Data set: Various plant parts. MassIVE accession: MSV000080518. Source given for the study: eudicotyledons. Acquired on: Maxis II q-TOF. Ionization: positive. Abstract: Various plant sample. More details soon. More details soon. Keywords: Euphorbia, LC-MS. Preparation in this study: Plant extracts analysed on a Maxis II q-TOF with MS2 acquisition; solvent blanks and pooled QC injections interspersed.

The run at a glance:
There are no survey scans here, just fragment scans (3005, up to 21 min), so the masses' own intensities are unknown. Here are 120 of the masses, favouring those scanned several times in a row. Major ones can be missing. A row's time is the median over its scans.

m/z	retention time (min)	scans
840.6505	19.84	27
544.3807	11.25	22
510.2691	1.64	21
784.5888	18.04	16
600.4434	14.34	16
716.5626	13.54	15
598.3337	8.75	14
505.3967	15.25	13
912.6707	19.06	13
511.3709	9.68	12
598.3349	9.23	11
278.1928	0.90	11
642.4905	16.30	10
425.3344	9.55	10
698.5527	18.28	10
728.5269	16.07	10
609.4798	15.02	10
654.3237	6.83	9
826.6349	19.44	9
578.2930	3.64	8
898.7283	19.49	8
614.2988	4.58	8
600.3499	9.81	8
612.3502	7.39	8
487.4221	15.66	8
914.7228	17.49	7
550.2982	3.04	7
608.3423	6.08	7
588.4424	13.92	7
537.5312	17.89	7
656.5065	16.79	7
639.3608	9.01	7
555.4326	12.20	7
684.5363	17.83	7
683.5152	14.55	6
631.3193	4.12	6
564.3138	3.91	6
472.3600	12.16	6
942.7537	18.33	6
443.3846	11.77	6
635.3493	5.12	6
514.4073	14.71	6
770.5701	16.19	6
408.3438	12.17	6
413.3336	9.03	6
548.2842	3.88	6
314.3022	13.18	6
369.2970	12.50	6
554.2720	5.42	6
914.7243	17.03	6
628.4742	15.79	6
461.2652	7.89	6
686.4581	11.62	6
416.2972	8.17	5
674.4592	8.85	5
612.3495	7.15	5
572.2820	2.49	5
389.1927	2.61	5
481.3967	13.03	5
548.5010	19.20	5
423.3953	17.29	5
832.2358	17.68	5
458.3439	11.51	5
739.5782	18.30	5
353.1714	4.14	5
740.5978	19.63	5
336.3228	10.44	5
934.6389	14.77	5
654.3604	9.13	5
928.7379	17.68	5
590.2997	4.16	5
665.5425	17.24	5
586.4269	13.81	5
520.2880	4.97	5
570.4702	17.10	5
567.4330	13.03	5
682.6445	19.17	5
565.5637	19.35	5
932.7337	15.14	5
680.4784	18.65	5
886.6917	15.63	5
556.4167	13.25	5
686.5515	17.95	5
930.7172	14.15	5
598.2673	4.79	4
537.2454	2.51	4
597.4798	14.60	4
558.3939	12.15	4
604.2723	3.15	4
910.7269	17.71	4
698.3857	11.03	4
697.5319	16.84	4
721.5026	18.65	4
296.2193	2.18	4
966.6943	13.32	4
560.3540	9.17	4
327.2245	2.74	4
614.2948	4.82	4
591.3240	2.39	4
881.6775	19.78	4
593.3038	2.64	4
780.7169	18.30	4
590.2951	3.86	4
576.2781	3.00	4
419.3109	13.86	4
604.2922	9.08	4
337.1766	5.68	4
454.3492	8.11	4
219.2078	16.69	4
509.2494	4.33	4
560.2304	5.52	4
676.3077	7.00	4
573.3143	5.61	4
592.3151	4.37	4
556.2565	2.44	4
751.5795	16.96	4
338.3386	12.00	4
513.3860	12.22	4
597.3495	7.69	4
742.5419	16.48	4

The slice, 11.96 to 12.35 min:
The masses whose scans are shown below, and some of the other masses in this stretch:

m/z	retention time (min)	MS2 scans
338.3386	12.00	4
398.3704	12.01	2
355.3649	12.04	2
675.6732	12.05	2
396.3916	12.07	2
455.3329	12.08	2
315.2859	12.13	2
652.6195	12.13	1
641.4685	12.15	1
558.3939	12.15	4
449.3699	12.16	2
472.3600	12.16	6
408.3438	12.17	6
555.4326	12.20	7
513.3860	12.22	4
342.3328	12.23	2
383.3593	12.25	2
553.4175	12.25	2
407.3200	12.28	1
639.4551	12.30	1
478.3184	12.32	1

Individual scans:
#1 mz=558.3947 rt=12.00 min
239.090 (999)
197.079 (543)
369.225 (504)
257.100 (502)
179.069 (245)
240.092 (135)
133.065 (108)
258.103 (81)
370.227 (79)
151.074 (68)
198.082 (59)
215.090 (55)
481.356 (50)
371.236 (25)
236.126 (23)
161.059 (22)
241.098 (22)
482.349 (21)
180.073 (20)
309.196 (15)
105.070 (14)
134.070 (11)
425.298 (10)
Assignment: C30H56NO8+; most likely C30H52O8 as [M+NH4]+. No structure assigned. Estimated probability 0.79.
Peak assignments:
481.356 C28H49O6+ (C2H7NO2 lost)
369.225 C20H33O6+
257.100 C12H17O6+
239.090 C12H15O5+
215.090 C10H15O5+
197.079 C10H13O4+
179.069 C10H11O3+
151.074 C9H11O2+
133.065 C9H9O+

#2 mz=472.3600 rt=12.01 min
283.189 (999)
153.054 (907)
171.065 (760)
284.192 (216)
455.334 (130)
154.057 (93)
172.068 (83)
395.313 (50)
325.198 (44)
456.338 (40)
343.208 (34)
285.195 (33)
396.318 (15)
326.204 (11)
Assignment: Ion formula probably C26H50NO6+. This scan alone may not settle the call. Estimated probability 0.71.
Peak assignments:
455.334 C26H47O6+ (NH3 lost)
395.313 C24H43O4+ (C2H7NO2 lost)
283.189 C16H27O4+
171.065 C8H11O4+
153.054 C8H9O3+

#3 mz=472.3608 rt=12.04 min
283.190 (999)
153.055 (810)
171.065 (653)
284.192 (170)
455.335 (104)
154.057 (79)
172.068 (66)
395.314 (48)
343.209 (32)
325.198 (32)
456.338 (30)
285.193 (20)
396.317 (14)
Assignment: Ion formula probably C26H50NO6+. This scan alone may not settle the call. Estimated probability 0.72.
Peak assignments:
455.335 C26H47O6+ (NH3 lost)
395.314 C24H43O4+ (C2H7NO2 lost)
283.190 C16H27O4+
171.065 C8H11O4+
153.055 C8H9O3+

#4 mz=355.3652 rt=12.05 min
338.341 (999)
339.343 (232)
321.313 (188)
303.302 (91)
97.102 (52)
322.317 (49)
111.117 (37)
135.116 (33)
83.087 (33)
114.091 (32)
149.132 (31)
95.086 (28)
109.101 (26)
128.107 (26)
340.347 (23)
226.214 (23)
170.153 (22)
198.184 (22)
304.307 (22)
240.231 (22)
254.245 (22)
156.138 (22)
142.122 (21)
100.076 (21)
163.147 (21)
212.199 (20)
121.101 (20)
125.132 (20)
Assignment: Neutral losses: NH3 to 338.341. Tentative formulas, best first: C22H47N2O+, score 0.63. If right, neutral C22H46N2O, [M+H]+. Assuming C22H47N2O+: fragment formulas: 338.341 C22H44NO+, 97.102 C7H13+. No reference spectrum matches.

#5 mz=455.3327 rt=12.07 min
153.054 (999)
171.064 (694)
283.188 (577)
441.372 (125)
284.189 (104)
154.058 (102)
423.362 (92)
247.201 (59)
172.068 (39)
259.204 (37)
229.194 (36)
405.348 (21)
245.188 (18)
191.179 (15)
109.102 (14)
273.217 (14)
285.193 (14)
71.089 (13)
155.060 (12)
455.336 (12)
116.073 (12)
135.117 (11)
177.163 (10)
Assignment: Ion formula probably C26H47O6+. This ion alone may not settle the call. Estimated probability 0.54.
Peak assignments:
455.336 C26H47O6+ precursor
283.188 C16H27O4+
171.064 C8H11O4+
153.054 C8H9O3+

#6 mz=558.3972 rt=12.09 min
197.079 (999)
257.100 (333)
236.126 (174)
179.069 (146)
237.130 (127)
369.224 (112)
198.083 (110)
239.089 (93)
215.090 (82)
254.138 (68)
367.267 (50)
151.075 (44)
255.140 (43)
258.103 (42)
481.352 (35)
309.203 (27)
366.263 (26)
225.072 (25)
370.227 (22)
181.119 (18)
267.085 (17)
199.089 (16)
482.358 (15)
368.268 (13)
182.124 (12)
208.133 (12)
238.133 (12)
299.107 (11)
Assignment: Ion formula probably C30H56NO8+. Estimated probability 0.68.
Peak assignments:
369.224 C20H33O6+
367.267 C18H39O7+
257.100 C12H17O6+
255.140 C17H19O2+
254.138 C13H20NO4+
239.089 C12H15O5+
237.130 C17H17O+
236.126 C13H18NO3+
215.090 C10H15O5+
197.079 C10H13O4+
179.069 C10H11O3+
151.075 C9H11O2+

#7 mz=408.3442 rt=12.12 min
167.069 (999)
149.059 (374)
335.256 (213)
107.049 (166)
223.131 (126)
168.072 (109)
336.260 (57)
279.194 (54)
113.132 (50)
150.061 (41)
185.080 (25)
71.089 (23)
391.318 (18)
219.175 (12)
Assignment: Likely Octyl-3,5-di-tert-butyl-4-hydroxyhydrocinnamate, CCCCCCCCOC(=O)CCc1cc(C(C)(C)C)c(O)c(C(C)(C)C)c1 or a close isomer (C25H42O3, [M+NH4]+). Estimated probability 0.80.
Peak assignments:
335.256 C21H35O3+ (C4H11N lost)
279.194 C17H27O3+
223.131 C13H19O3+
167.069 C9H11O3+
149.059 C9H9O2+
113.132 C8H17+
107.049 C7H7O+
Ranked candidates for C25H42O3 [M+NH4]+:
Octyl-3,5-di-tert-butyl-4-hydroxyhydrocinnamate, CCCCCCCCOC(=O)CCc1cc(C(C)(C)C)c(O)c(C(C)(C)C)c1, p=0.31
2-ethylhexyl 3-(3,5-ditert-butyl-4-hydroxyphenyl)propanoate, CCCCC(CC)COC(=O)CCc1cc(C(C)(C)C)c(O)c(C(C)(C)C)c1, p=0.09
CC(C)CCCCCOC(=O)CCc1cc(C(C)(C)C)c(O)c(C(C)(C)C)c1, p=0.03
not listed, p=0.57

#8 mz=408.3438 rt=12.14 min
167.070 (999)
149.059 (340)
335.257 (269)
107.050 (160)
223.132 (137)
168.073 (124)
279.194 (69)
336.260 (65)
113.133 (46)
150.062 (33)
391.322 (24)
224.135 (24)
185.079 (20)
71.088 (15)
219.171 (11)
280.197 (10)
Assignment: Likely Octyl-3,5-di-tert-butyl-4-hydroxyhydrocinnamate, CCCCCCCCOC(=O)CCc1cc(C(C)(C)C)c(O)c(C(C)(C)C)c1 or a close isomer (C25H42O3, [M+NH4]+). Estimated probability 0.80.
Peak assignments:
335.257 C21H35O3+ (C4H11N lost)
279.194 C17H27O3+
223.132 C13H19O3+
167.070 C9H11O3+
149.059 C9H9O2+
113.133 C8H17+
107.050 C7H7O+
Ranked candidates for C25H42O3 [M+NH4]+:
Octyl-3,5-di-tert-butyl-4-hydroxyhydrocinnamate, CCCCCCCCOC(=O)CCc1cc(C(C)(C)C)c(O)c(C(C)(C)C)c1, p=0.31
2-ethylhexyl 3-(3,5-ditert-butyl-4-hydroxyphenyl)propanoate, CCCCC(CC)COC(=O)CCc1cc(C(C)(C)C)c(O)c(C(C)(C)C)c1, p=0.09
CC(C)CCCCCOC(=O)CCc1cc(C(C)(C)C)c(O)c(C(C)(C)C)c1, p=0.03
not listed, p=0.57

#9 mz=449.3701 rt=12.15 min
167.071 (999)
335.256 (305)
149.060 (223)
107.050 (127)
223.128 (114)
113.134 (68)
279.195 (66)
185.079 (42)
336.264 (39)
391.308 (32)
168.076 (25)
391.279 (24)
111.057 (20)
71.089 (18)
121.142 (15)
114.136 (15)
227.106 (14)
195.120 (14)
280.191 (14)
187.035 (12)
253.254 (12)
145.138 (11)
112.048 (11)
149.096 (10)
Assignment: Ion formula probably C27H49N2O3+. This ion alone may not settle the call. Estimated probability 0.74.
Peak assignments:
335.256 C21H35O3+
279.195 C17H27O3+
167.071 C9H11O3+
149.060 C9H9O2+
113.134 C8H17+
107.050 C7H7O+

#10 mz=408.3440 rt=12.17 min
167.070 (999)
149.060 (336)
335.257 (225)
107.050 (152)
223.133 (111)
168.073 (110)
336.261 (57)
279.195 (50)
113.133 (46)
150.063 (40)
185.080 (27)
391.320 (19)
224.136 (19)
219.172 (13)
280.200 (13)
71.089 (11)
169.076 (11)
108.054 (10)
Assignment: Likely Octyl-3,5-di-tert-butyl-4-hydroxyhydrocinnamate, CCCCCCCCOC(=O)CCc1cc(C(C)(C)C)c(O)c(C(C)(C)C)c1 or a close isomer (C25H42O3, [M+NH4]+). Estimated probability 0.80.
Peak assignments:
335.257 C21H35O3+ (C4H11N lost)
279.195 C17H27O3+
223.133 C13H19O3+
167.070 C9H11O3+
149.060 C9H9O2+
113.133 C8H17+
107.050 C7H7O+
Ranked candidates for C25H42O3 [M+NH4]+:
Octyl-3,5-di-tert-butyl-4-hydroxyhydrocinnamate, CCCCCCCCOC(=O)CCc1cc(C(C)(C)C)c(O)c(C(C)(C)C)c1, p=0.31
2-ethylhexyl 3-(3,5-ditert-butyl-4-hydroxyphenyl)propanoate, CCCCC(CC)COC(=O)CCc1cc(C(C)(C)C)c(O)c(C(C)(C)C)c1, p=0.09
CC(C)CCCCCOC(=O)CCc1cc(C(C)(C)C)c(O)c(C(C)(C)C)c1, p=0.03
not listed, p=0.57

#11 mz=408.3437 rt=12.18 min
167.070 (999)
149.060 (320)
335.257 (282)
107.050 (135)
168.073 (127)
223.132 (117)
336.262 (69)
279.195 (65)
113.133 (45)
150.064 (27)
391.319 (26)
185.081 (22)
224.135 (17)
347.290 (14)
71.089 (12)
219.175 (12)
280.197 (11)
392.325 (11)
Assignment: Likely Octyl-3,5-di-tert-butyl-4-hydroxyhydrocinnamate, CCCCCCCCOC(=O)CCc1cc(C(C)(C)C)c(O)c(C(C)(C)C)c1 or a close isomer (C25H42O3, [M+NH4]+). Estimated probability 0.80.
Peak assignments:
335.257 C21H35O3+ (C4H11N lost)
279.195 C17H27O3+
223.132 C13H19O3+
167.070 C9H11O3+
149.060 C9H9O2+
113.133 C8H17+
107.050 C7H7O+
Ranked candidates for C25H42O3 [M+NH4]+:
Octyl-3,5-di-tert-butyl-4-hydroxyhydrocinnamate, CCCCCCCCOC(=O)CCc1cc(C(C)(C)C)c(O)c(C(C)(C)C)c1, p=0.31
2-ethylhexyl 3-(3,5-ditert-butyl-4-hydroxyphenyl)propanoate, CCCCC(CC)COC(=O)CCc1cc(C(C)(C)C)c(O)c(C(C)(C)C)c1, p=0.09
CC(C)CCCCCOC(=O)CCc1cc(C(C)(C)C)c(O)c(C(C)(C)C)c1, p=0.03
not listed, p=0.57

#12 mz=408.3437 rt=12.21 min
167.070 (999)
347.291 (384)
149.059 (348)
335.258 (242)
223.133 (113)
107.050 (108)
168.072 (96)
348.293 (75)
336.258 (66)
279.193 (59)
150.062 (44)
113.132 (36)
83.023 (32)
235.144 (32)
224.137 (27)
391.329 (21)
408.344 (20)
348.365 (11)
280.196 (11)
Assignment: Likely Octyl-3,5-di-tert-butyl-4-hydroxyhydrocinnamate, CCCCCCCCOC(=O)CCc1cc(C(C)(C)C)c(O)c(C(C)(C)C)c1 or a close isomer (C25H42O3, [M+NH4]+). Estimated probability 0.78.
Peak assignments:
408.344 C25H46NO3+ precursor
347.291 C23H39O2+ (C2H7NO lost)
335.258 C21H35O3+ (C4H11N lost)
279.193 C17H27O3+
223.133 C13H19O3+
167.070 C9H11O3+
149.059 C9H9O2+
107.050 C7H7O+
Ranked candidates for C25H42O3 [M+NH4]+:
Octyl-3,5-di-tert-butyl-4-hydroxyhydrocinnamate, CCCCCCCCOC(=O)CCc1cc(C(C)(C)C)c(O)c(C(C)(C)C)c1, p=0.30
2-ethylhexyl 3-(3,5-ditert-butyl-4-hydroxyphenyl)propanoate, CCCCC(CC)COC(=O)CCc1cc(C(C)(C)C)c(O)c(C(C)(C)C)c1, p=0.09
CC(C)CCCCCOC(=O)CCc1cc(C(C)(C)C)c(O)c(C(C)(C)C)c1, p=0.03
not listed, p=0.58

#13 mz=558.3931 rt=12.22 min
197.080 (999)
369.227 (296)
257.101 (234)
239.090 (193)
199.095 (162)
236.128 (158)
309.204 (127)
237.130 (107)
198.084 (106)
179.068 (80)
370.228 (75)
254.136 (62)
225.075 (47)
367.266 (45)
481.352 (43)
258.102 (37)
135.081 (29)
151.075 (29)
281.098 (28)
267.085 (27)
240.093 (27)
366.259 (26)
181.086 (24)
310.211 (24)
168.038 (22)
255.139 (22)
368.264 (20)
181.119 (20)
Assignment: Ion formula probably C30H56NO8+. Estimated probability 0.68.
Peak assignments:
481.352 C28H49O6+ (C2H7NO2 lost)
369.227 C20H33O6+
367.266 C18H39O7+
309.204 C18H29O4+
257.101 C12H17O6+
239.090 C12H15O5+
236.128 C13H18NO3+
225.075 C11H13O5+
199.095 C10H15O4+
197.080 C10H13O4+
179.068 C10H11O3+

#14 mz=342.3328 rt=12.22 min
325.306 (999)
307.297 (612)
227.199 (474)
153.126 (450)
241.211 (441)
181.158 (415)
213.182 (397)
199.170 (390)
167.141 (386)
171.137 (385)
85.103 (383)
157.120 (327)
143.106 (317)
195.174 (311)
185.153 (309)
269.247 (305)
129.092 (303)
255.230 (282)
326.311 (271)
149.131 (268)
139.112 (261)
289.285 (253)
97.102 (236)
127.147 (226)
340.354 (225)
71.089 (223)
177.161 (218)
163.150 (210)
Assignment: Ion formula C21H44NO2+; adduct and structure open. Estimated probability 0.98.
Peak assignments:
325.306 C21H41O2+ (NH3 lost)
307.297 C21H39O+ (H2O + NH3 lost)
269.247 C17H33O2+ (C4H11N lost)
255.230 C16H31O2+ (C5H13N lost)
227.199 C14H27O2+
213.182 C13H25O2+
199.170 C12H23O2+
185.153 C11H21O2+
181.158 C12H21O+
171.137 C10H19O2+
157.120 C9H17O2+
153.126 C10H17O+
149.131 C11H17+
143.106 C8H15O2+
139.112 C9H15O+
129.092 C7H13O2+
127.147 C9H19+
97.102 C7H13+
85.103 C6H13+

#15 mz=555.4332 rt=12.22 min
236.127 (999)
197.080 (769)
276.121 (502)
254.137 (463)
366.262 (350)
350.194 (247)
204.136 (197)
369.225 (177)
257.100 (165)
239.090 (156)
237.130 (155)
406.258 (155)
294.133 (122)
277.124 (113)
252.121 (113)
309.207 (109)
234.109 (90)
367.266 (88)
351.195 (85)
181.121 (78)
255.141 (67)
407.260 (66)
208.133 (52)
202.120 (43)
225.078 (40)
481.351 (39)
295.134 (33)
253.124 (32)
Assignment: Tentative formulas, best first: C31H59N2O6+, score 0.10. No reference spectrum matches.

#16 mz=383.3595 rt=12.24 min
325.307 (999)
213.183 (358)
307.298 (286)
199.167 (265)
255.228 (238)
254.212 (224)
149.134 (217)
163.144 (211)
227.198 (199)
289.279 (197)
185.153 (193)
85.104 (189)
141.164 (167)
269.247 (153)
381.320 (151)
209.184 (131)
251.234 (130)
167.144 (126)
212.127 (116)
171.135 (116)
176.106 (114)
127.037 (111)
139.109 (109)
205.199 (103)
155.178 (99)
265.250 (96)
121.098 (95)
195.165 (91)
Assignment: Ion formula probably C23H47N2O2+. This ion alone may not settle the call. Estimated probability 0.76.
Peak assignments:
325.307 C21H41O2+ (C2H6N2 lost)
307.298 C21H39O+ (C2H8N2O lost)
269.247 C17H33O2+
265.250 C18H33O+
254.212 C15H28NO2+
251.234 C17H31O+
227.198 C14H27O2+
213.183 C13H25O2+
199.167 C12H23O2+
185.153 C11H21O2+
167.144 C11H19O+
163.144 C7H19N2O2+
155.178 C11H23+
149.134 C11H17+
141.164 C10H21+
121.098 C4H13N2O2+

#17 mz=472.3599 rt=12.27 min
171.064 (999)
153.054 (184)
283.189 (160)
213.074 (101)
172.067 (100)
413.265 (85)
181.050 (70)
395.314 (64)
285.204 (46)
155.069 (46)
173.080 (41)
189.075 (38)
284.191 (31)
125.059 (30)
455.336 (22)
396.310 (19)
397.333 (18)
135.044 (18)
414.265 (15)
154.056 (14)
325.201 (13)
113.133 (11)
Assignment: Ion formula probably C26H50NO6+. Estimated probability 0.69.
Peak assignments:
395.314 C24H43O4+ (C2H7NO2 lost)
285.204 C16H29O4+
283.189 C16H27O4+
213.074 C10H13O5+
181.050 C9H9O4+
173.080 C8H13O4+
171.064 C8H11O4+
155.069 C8H11O3+
153.054 C8H9O3+

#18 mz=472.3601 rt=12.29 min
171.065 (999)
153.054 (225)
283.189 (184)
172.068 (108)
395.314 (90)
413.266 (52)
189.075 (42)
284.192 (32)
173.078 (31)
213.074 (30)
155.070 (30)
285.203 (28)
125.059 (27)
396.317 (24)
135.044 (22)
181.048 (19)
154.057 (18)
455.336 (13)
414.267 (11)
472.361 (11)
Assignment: Ion formula probably C26H50NO6+. Estimated probability 0.69.
Peak assignments:
472.361 C26H50NO6+ precursor
395.314 C24H43O4+ (C2H7NO2 lost)
283.189 C16H27O4+
189.075 C8H13O5+
171.065 C8H11O4+
153.054 C8H9O3+

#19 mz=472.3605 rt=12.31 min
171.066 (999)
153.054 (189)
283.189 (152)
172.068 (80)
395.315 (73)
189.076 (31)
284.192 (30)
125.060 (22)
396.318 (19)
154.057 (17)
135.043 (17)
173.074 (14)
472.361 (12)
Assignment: Ion formula probably C26H50NO6+. Estimated probability 0.69.
Peak assignments:
472.361 C26H50NO6+ precursor
395.315 C24H43O4+ (C2H7NO2 lost)
283.189 C16H27O4+
171.066 C8H11O4+
153.054 C8H9O3+

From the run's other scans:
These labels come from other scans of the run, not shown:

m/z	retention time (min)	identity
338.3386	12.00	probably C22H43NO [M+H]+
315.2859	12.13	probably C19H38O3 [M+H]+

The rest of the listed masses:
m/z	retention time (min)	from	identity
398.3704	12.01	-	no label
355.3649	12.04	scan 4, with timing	probably [M+NH4]+ of the molecule that gives 338.3386 (C22H43NO)
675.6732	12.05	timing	probably [2M+H]+ of the molecule that gives 338.3386 (C22H43NO)
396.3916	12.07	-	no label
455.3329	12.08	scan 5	tentatively C26H47O6+
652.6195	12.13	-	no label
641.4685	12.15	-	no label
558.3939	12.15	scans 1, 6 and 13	probably C30H52O8 [M+NH4]+
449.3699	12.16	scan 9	tentatively C27H49N2O3+
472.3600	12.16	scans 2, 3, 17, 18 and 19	tentatively C26H50NO6+
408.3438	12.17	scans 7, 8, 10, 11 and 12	likely Octyl-3,5-di-tert-butyl-4-hydroxyhydrocinnamate or an isomer, C25H42O3 [M+NH4]+, usually a lab contaminant
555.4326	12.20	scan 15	no label
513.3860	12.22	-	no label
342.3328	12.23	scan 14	C21H44NO2+
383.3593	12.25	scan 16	tentatively C23H47N2O2+
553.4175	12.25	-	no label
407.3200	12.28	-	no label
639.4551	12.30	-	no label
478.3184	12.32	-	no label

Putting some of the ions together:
- At 12.00 min, 3 masses probably come from one molecule, C22H43NO: 338.3386 [M+H]+, 355.3649 [M+NH4]+ and 675.6732 [2M+H]+.